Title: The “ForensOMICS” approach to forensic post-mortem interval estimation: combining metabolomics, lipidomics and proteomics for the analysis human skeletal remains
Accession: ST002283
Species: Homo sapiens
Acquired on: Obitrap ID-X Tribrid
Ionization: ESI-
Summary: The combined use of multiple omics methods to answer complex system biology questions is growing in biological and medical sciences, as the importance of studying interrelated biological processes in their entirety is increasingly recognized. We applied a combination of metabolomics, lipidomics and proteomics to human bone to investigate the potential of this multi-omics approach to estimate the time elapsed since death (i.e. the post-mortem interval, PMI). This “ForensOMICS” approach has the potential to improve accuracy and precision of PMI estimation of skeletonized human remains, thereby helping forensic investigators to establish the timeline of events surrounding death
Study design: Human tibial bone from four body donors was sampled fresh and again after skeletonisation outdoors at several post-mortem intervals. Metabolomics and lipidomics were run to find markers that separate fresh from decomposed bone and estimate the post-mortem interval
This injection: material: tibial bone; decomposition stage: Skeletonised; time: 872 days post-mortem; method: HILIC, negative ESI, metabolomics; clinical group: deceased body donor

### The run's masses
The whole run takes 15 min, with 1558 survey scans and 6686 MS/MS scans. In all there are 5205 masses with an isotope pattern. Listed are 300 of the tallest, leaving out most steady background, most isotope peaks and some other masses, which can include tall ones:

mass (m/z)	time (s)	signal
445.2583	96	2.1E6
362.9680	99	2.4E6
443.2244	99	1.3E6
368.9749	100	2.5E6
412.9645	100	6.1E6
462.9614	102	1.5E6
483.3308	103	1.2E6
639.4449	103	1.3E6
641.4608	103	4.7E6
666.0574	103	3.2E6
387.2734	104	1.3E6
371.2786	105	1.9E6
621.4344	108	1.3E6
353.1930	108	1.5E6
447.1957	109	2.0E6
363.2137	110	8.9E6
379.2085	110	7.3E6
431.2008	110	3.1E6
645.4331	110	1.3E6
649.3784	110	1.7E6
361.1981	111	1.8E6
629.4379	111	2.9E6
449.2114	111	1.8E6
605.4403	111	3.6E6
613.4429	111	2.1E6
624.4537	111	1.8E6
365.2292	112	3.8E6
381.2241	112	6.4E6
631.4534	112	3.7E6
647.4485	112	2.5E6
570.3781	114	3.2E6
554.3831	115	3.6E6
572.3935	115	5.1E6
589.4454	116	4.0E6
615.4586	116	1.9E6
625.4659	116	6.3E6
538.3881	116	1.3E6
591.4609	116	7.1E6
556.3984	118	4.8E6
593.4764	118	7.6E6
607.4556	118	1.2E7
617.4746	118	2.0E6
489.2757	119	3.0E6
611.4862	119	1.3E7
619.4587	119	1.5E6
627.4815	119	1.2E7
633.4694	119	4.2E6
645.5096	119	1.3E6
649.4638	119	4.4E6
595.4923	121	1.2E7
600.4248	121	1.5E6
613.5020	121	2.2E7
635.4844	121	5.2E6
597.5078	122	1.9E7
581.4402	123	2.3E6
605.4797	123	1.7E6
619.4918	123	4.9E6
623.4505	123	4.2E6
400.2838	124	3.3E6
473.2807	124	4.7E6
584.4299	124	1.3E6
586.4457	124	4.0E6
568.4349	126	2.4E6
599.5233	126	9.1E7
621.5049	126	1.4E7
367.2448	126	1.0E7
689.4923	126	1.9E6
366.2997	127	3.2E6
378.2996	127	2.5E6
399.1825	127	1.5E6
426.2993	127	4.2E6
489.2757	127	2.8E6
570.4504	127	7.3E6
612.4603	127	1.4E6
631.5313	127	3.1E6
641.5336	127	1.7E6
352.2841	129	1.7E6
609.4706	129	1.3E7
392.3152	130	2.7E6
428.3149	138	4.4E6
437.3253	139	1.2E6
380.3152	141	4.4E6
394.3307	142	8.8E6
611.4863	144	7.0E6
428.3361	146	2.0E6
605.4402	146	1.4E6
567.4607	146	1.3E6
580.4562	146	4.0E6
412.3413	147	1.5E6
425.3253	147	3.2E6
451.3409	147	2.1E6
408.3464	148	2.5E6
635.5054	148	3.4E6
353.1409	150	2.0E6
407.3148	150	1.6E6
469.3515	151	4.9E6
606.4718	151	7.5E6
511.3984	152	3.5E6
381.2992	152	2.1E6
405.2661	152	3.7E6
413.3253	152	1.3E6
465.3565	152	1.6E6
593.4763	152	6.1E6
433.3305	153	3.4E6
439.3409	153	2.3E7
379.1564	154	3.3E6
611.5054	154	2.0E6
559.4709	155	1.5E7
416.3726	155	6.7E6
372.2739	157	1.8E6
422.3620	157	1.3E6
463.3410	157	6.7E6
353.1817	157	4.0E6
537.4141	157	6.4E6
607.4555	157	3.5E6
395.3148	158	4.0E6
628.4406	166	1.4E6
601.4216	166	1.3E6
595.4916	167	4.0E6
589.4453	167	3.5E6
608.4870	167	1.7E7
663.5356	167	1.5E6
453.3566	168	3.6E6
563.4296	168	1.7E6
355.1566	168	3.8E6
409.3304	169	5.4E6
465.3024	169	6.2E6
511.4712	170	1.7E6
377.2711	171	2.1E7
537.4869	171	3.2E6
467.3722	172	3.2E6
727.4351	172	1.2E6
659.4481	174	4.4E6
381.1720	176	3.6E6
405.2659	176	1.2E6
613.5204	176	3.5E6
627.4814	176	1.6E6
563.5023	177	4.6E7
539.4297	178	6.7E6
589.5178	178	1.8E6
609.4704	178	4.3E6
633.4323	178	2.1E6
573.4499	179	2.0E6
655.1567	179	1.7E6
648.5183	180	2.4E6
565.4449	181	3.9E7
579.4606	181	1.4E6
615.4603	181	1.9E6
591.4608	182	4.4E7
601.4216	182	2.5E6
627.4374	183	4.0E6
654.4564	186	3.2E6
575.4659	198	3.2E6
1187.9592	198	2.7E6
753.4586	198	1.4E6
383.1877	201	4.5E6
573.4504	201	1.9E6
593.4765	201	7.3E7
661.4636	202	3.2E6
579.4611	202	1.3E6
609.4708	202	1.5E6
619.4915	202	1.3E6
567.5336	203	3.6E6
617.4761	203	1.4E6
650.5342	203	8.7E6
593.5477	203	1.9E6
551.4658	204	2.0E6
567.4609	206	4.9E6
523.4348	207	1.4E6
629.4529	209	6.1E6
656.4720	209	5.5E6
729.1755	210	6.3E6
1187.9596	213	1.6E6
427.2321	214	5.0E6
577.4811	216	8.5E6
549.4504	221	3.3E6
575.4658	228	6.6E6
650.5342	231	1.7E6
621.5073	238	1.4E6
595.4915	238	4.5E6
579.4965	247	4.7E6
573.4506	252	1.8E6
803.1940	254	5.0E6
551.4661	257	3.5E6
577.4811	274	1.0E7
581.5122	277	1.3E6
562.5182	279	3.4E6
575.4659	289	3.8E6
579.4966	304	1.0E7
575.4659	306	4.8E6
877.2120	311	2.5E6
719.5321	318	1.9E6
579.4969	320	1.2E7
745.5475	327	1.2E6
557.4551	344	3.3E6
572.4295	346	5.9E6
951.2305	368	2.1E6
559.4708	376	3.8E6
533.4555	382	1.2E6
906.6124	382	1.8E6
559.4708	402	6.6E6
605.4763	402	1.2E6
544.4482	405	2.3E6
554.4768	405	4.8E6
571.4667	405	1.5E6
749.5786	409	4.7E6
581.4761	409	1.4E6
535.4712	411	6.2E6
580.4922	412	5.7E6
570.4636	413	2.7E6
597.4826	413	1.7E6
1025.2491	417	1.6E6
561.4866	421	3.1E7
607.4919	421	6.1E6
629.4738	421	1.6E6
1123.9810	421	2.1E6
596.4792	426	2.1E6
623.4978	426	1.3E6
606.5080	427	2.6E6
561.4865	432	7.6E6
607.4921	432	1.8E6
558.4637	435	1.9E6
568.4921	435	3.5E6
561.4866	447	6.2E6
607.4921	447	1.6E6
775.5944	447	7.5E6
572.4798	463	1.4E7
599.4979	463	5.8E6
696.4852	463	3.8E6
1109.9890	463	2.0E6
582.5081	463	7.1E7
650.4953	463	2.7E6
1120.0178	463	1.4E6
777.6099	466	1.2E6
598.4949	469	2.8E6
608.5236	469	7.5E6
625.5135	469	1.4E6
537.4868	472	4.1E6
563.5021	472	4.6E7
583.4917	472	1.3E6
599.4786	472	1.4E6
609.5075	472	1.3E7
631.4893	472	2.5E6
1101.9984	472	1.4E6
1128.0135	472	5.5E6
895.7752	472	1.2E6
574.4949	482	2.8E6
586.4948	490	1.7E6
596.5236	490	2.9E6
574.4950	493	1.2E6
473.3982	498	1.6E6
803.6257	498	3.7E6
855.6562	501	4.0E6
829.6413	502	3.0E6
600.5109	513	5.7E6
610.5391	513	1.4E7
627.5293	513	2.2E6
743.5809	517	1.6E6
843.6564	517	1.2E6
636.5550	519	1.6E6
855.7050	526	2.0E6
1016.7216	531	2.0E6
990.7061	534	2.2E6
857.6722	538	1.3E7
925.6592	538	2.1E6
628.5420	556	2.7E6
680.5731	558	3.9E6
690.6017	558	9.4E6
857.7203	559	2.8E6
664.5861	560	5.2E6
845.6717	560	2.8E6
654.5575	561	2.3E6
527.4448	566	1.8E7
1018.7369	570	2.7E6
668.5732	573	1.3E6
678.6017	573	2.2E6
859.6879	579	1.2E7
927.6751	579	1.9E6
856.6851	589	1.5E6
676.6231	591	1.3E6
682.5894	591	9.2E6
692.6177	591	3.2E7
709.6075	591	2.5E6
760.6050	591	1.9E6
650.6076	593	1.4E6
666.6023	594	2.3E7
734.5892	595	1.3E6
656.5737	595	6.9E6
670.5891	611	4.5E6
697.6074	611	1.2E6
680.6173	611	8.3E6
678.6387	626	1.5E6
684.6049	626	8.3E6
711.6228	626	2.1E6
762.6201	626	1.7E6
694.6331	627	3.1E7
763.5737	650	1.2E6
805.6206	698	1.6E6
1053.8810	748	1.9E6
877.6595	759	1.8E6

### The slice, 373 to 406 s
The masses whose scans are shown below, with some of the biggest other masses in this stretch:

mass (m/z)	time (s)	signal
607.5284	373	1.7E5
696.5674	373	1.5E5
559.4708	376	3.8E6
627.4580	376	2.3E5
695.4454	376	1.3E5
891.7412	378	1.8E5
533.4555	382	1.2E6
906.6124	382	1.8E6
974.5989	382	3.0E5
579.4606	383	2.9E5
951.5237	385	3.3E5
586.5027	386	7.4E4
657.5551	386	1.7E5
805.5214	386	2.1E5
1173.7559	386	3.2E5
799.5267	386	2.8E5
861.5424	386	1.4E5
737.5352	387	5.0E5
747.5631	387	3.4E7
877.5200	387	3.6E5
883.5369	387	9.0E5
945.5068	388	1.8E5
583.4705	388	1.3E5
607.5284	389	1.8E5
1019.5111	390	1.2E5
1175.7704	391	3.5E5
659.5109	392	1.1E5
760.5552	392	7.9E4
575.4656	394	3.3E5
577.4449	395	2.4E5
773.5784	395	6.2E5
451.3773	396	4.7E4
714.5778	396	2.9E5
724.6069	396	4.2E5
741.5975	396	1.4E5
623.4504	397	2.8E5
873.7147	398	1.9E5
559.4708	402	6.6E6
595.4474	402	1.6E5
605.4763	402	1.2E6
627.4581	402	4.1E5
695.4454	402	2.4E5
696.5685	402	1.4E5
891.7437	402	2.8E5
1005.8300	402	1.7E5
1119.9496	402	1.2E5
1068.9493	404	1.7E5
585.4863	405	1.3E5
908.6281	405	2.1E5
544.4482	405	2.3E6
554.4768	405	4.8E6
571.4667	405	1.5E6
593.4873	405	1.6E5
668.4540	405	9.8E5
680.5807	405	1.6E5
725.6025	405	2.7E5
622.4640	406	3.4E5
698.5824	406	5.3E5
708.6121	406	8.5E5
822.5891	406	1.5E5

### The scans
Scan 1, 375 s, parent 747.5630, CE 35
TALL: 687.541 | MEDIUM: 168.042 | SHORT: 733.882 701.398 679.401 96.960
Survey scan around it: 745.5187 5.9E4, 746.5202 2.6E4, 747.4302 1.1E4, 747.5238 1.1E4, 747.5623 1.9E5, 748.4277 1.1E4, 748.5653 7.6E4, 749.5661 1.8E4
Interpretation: Lipid: SM 34:1;O2 (C39H79N2O6P, [M+HCOO]-). Sum composition; the individual chains are not resolved.
Peak assignments:
  687.541 = C38H76N2O6P- loss of C2H4O2
  168.042 = C4H11NO4P-

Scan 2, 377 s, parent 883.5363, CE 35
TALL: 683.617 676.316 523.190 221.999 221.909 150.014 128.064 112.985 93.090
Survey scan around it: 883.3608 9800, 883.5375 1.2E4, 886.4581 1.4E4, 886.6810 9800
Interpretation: Tentative composition C47H80O13P-. A better scan would help confirm this. Some main peaks are unassigned, so the spectrum may be mixed.

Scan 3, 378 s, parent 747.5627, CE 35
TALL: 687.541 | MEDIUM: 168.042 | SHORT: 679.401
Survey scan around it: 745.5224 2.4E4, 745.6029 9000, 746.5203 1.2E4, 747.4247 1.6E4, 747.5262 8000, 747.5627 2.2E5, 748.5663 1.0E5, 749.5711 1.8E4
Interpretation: Lipid: SM 34:1;O2 (C39H79N2O6P, [M+HCOO]-). Sum composition; the individual chains are not resolved.
Peak assignments:
  687.541 = C38H76N2O6P- loss of C2H4O2
  168.042 = C4H11NO4P-

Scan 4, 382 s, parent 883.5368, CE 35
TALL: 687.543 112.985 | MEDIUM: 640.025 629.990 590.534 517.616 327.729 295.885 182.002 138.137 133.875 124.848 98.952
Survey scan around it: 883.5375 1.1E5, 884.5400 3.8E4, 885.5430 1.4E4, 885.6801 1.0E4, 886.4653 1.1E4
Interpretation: Tentative composition C47H80O13P-. A better scan would help confirm this. Some main peaks are unassigned, so the spectrum may be mixed.

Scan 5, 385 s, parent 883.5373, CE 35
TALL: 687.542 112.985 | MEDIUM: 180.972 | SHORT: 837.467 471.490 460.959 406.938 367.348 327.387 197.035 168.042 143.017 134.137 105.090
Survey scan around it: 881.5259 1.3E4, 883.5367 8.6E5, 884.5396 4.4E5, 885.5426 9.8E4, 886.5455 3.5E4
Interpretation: Tentative composition C47H80O13P-. A better scan would help confirm this. Some main peaks are unassigned, so the spectrum may be mixed.

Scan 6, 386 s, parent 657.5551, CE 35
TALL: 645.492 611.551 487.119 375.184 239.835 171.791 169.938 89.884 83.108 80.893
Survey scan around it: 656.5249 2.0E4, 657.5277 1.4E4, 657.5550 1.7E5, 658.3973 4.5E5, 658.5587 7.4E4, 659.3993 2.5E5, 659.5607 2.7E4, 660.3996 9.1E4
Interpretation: Likely inorganic or metal-containing ion. Estimated probability 0.65.

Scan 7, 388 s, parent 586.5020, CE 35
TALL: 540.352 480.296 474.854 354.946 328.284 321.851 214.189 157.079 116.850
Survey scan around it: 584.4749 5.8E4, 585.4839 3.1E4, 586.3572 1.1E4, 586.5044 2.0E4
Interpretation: Tentative composition C34H68NO6-. A better scan would help confirm this. Some main peaks are unassigned, so the spectrum may be mixed.

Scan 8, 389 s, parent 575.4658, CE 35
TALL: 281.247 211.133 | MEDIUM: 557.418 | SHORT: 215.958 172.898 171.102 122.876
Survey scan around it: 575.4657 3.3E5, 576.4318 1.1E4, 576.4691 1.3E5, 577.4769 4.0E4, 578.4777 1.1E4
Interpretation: Candidate ion formulas, none certain: C36H63O5-, score 0.60. If right, neutral C36H64O5, [M-H]-. Assuming C36H63O5-: peaks explained: 281.247 C18H33O2-, 211.133 C12H19O3-, 171.102 C9H15O3-.

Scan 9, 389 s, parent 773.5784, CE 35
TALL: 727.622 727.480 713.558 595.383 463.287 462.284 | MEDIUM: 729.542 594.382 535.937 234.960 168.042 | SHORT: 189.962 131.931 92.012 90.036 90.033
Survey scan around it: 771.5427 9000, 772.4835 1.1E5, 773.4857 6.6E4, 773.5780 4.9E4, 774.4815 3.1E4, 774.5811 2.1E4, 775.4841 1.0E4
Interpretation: The ion is C42H82N2O8P-. Some main peaks are unassigned, so the spectrum may be mixed. The spectrum may be mixed.

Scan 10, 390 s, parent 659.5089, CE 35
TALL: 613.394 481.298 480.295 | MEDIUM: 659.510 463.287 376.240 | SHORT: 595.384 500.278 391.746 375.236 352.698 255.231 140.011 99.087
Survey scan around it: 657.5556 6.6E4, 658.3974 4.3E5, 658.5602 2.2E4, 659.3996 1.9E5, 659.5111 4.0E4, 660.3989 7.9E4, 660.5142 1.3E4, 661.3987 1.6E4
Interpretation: Tentative composition C36H72N2O6P-. Some main peaks are unassigned, so the spectrum may be mixed. The spectrum may be mixed.

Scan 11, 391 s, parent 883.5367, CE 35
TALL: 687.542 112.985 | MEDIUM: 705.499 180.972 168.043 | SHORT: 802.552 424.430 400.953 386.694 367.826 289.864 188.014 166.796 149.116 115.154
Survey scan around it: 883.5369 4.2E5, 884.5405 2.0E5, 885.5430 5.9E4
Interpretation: Tentative composition C47H80O13P-. A better scan would help confirm this. Some main peaks are unassigned, so the spectrum may be mixed.

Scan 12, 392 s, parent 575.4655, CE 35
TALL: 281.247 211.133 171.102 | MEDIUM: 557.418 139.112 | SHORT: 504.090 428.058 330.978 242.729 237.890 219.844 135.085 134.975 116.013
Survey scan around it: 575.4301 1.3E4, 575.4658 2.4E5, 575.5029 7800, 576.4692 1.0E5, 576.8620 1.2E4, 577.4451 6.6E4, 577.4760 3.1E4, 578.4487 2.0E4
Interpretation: Candidate ion formulas, none certain: C36H63O5-, score 0.63. If right, neutral C36H64O5, [M-H]-. Assuming C36H63O5-: peaks explained: 281.247 C18H33O2-, 211.133 C12H19O3-, 171.102 C9H15O3-, 139.112 C9H15O-.

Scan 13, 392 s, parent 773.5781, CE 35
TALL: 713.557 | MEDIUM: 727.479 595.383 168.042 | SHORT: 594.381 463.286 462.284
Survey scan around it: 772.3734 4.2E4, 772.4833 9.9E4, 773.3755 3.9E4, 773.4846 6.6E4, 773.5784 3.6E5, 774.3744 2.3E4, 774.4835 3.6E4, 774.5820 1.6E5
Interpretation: SM 36:2;O2, C41H81N2O6P, [M+HCOO]-; sphingomyelin by its class-specific fragments.
Peak assignments:
  713.557 = C40H78N2O6P- loss of C2H4O2
  168.042 = C4H11NO4P-

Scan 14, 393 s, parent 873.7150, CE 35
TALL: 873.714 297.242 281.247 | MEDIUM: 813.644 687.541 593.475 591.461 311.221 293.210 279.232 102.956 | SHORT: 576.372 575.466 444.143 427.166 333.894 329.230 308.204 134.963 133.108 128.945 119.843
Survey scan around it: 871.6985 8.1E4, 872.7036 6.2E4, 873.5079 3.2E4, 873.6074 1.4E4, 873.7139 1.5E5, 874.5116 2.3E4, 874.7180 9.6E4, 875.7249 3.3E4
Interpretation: Tentative composition C54H97O8-. Estimated probability 0.62.
Peak assignments:
  873.714 = precursor
  593.475 = C36H65O6-
  591.461 = C36H63O6-
  575.466 = C36H63O5-
  329.230 = C18H33O5-
  311.221 = C18H31O4-
  297.242 = C18H33O3-
  293.210 = C18H29O3-
  281.247 = C18H33O2-
  279.232 = C18H31O2-

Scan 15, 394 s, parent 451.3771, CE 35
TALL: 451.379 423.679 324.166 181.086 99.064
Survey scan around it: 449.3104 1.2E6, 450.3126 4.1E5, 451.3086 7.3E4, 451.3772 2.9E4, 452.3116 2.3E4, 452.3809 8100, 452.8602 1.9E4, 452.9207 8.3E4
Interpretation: Tentative composition C28H51O4-. A better scan would help confirm this. The spectrum may be mixed.

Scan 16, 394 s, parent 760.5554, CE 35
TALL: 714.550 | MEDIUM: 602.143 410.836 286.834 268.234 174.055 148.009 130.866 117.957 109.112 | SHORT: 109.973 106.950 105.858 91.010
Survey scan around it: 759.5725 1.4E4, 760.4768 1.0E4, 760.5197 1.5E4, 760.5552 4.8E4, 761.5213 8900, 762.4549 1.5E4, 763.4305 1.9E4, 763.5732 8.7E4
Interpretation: The ion is C41H78NO11-. A better scan would help confirm this. Estimated probability 0.98.
Peak assignments:
  714.550 = C40H76NO9- loss of CH2O2
  174.055 = C10H8NO2-

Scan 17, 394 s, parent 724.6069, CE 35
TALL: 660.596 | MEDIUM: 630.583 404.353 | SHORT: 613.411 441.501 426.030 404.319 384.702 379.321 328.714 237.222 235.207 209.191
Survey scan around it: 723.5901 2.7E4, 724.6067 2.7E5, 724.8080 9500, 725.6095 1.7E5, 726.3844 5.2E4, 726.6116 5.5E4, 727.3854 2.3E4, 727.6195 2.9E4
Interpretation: Candidate ion formulas, none certain: C43H82NO7-, score 0.69. Assuming C43H82NO7-: assigned product ions: 660.596 C42H78NO4-, 630.583 C41H76NO3-, 404.353 C26H46NO2-, 379.321 C24H43O3-, 237.222 C16H29O-, 235.207 C16H27O-, 209.191 C14H25O-.

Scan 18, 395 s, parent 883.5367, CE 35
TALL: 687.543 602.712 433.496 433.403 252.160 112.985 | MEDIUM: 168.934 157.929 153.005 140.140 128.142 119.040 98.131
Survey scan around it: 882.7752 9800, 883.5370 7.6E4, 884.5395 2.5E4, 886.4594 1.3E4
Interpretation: Tentative composition C47H80O13P-. A better scan would help confirm this. Some main peaks are unassigned, so the spectrum may be mixed.

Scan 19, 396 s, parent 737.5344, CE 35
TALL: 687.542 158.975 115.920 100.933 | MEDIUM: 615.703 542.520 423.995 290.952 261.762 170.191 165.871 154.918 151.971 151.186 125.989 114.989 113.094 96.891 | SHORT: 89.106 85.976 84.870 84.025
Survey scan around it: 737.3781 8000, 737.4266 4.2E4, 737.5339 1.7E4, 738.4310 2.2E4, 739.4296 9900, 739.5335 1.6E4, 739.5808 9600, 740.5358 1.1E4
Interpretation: This mass peaks at the same time as that of scan 1, and the two masses fit one molecule, C39H79N2O6P, as [M+HCOO]- there and [M+Cl]- here. Without that clue: Tentative composition C39H72F3N2O7-. This ion alone may not settle the call. Some main peaks are unassigned, so the spectrum may be mixed. The spectrum may be mixed.

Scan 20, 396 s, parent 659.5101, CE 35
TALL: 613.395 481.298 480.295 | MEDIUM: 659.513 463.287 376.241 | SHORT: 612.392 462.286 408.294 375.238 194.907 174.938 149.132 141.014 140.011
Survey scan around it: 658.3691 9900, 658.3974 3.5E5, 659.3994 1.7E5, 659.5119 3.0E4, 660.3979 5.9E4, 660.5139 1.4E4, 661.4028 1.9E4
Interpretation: Tentative composition C36H72N2O6P-. Some main peaks are unassigned, so the spectrum may be mixed. The spectrum may be mixed.

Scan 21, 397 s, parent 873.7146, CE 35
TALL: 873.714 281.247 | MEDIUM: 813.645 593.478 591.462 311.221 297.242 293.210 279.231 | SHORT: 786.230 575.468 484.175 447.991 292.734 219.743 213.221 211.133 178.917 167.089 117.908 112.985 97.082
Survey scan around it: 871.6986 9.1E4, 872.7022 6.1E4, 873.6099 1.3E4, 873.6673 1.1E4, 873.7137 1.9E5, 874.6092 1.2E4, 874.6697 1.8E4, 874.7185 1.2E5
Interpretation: Tentative composition C54H97O8-.
Peak assignments:
  873.714 = precursor
  593.478 = C36H65O6-
  591.462 = C36H63O6-
  575.468 = C36H63O5-
  311.221 = C18H31O4-
  297.242 = C18H33O3-
  293.210 = C18H29O3-
  281.247 = C18H33O2-
  279.231 = C18H31O2-
  213.221 = C14H29O-
  211.133 = C12H19O3-

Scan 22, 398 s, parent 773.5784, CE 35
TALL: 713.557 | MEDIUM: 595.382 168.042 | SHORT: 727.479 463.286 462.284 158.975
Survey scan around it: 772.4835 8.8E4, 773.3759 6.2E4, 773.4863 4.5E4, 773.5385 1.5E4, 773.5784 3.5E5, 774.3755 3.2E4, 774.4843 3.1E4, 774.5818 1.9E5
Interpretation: Level 3: SM 36:2;O2 | C41H81N2O6P | [M+HCOO]-.
Peak assignments:
  713.557 = C40H78N2O6P- loss of C2H4O2
  168.042 = C4H11NO4P-

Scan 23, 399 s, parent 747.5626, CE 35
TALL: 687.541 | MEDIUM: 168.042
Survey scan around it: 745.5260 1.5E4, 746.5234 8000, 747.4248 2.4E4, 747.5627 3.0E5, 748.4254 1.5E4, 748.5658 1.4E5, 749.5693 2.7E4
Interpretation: SM 34:1;O2, C39H79N2O6P, [M+HCOO]-; sphingomyelin by its class-specific fragments. Sum composition; the individual chains are not resolved.
Peak assignments:
  687.541 = C38H76N2O6P- loss of C2H4O2
  168.042 = C4H11NO4P-

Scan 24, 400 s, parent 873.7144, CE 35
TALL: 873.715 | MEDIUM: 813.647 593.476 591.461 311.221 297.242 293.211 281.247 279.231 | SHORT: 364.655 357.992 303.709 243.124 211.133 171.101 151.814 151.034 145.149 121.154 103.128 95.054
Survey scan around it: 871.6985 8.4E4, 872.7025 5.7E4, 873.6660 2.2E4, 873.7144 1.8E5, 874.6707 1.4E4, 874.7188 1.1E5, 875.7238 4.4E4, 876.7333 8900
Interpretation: Tentative composition C54H97O8-.
Peak assignments:
  873.715 = precursor
  593.476 = C36H65O6-
  591.461 = C36H63O6-
  311.221 = C18H31O4-
  297.242 = C18H33O3-
  293.211 = C18H29O3-
  281.247 = C18H33O2-
  279.231 = C18H31O2-
  243.124 = C12H19O5-
  211.133 = C12H19O3-
  171.101 = C9H15O3-

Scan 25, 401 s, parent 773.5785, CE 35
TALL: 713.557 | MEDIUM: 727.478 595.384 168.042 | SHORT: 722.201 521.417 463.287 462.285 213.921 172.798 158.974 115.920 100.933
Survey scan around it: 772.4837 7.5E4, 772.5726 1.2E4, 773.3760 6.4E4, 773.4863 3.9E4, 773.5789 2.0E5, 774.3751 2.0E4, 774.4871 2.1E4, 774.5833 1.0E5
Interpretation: sphingomyelin; SM 36:2;O2; C41H81N2O6P; [M+HCOO]-.
Peak assignments:
  713.557 = C40H78N2O6P- loss of C2H4O2
  168.042 = C4H11NO4P-

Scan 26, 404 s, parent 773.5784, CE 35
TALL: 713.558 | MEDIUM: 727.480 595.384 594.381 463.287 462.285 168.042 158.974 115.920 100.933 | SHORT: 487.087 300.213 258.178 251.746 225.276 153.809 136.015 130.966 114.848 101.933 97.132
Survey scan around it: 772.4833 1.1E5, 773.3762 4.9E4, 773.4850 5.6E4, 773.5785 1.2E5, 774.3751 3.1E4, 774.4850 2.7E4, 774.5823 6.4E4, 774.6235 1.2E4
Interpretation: [M+HCOO]- of SM 36:2;O2, C41H81N2O6P (rule-based lipid annotation).
Peak assignments:
  713.558 = C40H78N2O6P- loss of C2H4O2
  168.042 = C4H11NO4P-

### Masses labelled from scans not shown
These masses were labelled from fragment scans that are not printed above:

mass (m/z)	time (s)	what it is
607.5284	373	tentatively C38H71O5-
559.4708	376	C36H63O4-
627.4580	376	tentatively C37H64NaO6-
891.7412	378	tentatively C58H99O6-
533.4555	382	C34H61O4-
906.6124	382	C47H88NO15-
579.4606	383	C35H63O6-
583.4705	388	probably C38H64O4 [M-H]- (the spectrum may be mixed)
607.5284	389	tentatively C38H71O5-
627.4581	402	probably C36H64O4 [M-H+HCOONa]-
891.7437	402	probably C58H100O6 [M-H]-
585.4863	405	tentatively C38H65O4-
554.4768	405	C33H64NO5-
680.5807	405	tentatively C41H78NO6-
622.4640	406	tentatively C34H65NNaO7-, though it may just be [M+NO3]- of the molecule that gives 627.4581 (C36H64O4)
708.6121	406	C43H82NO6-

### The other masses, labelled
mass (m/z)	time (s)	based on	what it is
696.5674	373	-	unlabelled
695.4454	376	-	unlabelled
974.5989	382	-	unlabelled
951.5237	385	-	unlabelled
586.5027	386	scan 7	tentatively C34H68NO6- (the spectrum may be mixed)
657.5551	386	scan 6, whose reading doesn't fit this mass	unlabelled
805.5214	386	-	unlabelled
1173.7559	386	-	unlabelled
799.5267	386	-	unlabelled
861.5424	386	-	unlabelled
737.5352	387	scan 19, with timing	tentatively C39H72F3N2O7- (the spectrum may be mixed), though it may just be [M+Cl]- of the molecule that gives 747.5631 (SM 34:1;O2)
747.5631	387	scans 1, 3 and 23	SM 34:1;O2, C39H79N2O6P [M+HCOO]-
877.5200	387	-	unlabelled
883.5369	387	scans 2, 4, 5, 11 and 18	tentatively C47H80O13P- (the spectrum may be mixed)
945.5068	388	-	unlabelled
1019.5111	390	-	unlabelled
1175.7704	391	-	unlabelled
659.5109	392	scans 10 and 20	tentatively C36H72N2O6P- (the spectrum may be mixed)
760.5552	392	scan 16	probably C41H78NO11-
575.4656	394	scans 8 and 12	unlabelled
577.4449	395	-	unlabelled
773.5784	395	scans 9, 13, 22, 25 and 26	SM 36:2;O2, C41H81N2O6P [M+HCOO]-
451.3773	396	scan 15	tentatively C28H51O4- (the spectrum may be mixed)
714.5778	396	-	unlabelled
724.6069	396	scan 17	unlabelled
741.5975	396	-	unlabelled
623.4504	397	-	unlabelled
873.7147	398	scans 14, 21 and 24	tentatively C54H97O8-
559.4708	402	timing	probably [M-H]- of the molecule that gives 627.4581 (C36H64O4)
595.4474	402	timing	probably [M+Cl]- of the molecule that gives 627.4581 (C36H64O4)
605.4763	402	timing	probably [M+HCOO]- of the molecule that gives 627.4581 (C36H64O4)
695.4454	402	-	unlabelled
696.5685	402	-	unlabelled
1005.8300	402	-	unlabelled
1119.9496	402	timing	probably [2M-H]- of the molecule that gives 627.4581 (C36H64O4)
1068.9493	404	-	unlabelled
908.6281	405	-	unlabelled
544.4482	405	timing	probably [M+Cl]- of the molecule that gives 554.4768 (C32H63NO3)
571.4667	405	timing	probably [M+NO3]- of the molecule that gives 554.4768 (C32H63NO3)
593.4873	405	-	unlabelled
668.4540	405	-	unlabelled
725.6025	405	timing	probably [M+NO3]- of the molecule that gives 708.6121 (C42H81NO4)
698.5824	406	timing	probably [M+Cl]- of the molecule that gives 708.6121 (C42H81NO4)
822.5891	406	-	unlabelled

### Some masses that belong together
- At 402 s, 5 masses probably come from one molecule, C36H64O4: 627.4581 [M-H+HCOONa]-, 559.4708 [M-H]-, 605.4763 [M+HCOO]-, 595.4474 [M+Cl]- and 1119.9496 [2M-H]-.
- At 405 s, 3 masses probably come from one molecule, C32H63NO3: 554.4768 [M+HCOO]-, 544.4482 [M+Cl]- and 571.4667 [M+NO3]-.
- At 406 s, 3 masses probably come from one molecule, C42H81NO4: 708.6121 [M+HCOO]-, 698.5824 [M+Cl]- and 725.6025 [M+NO3]-.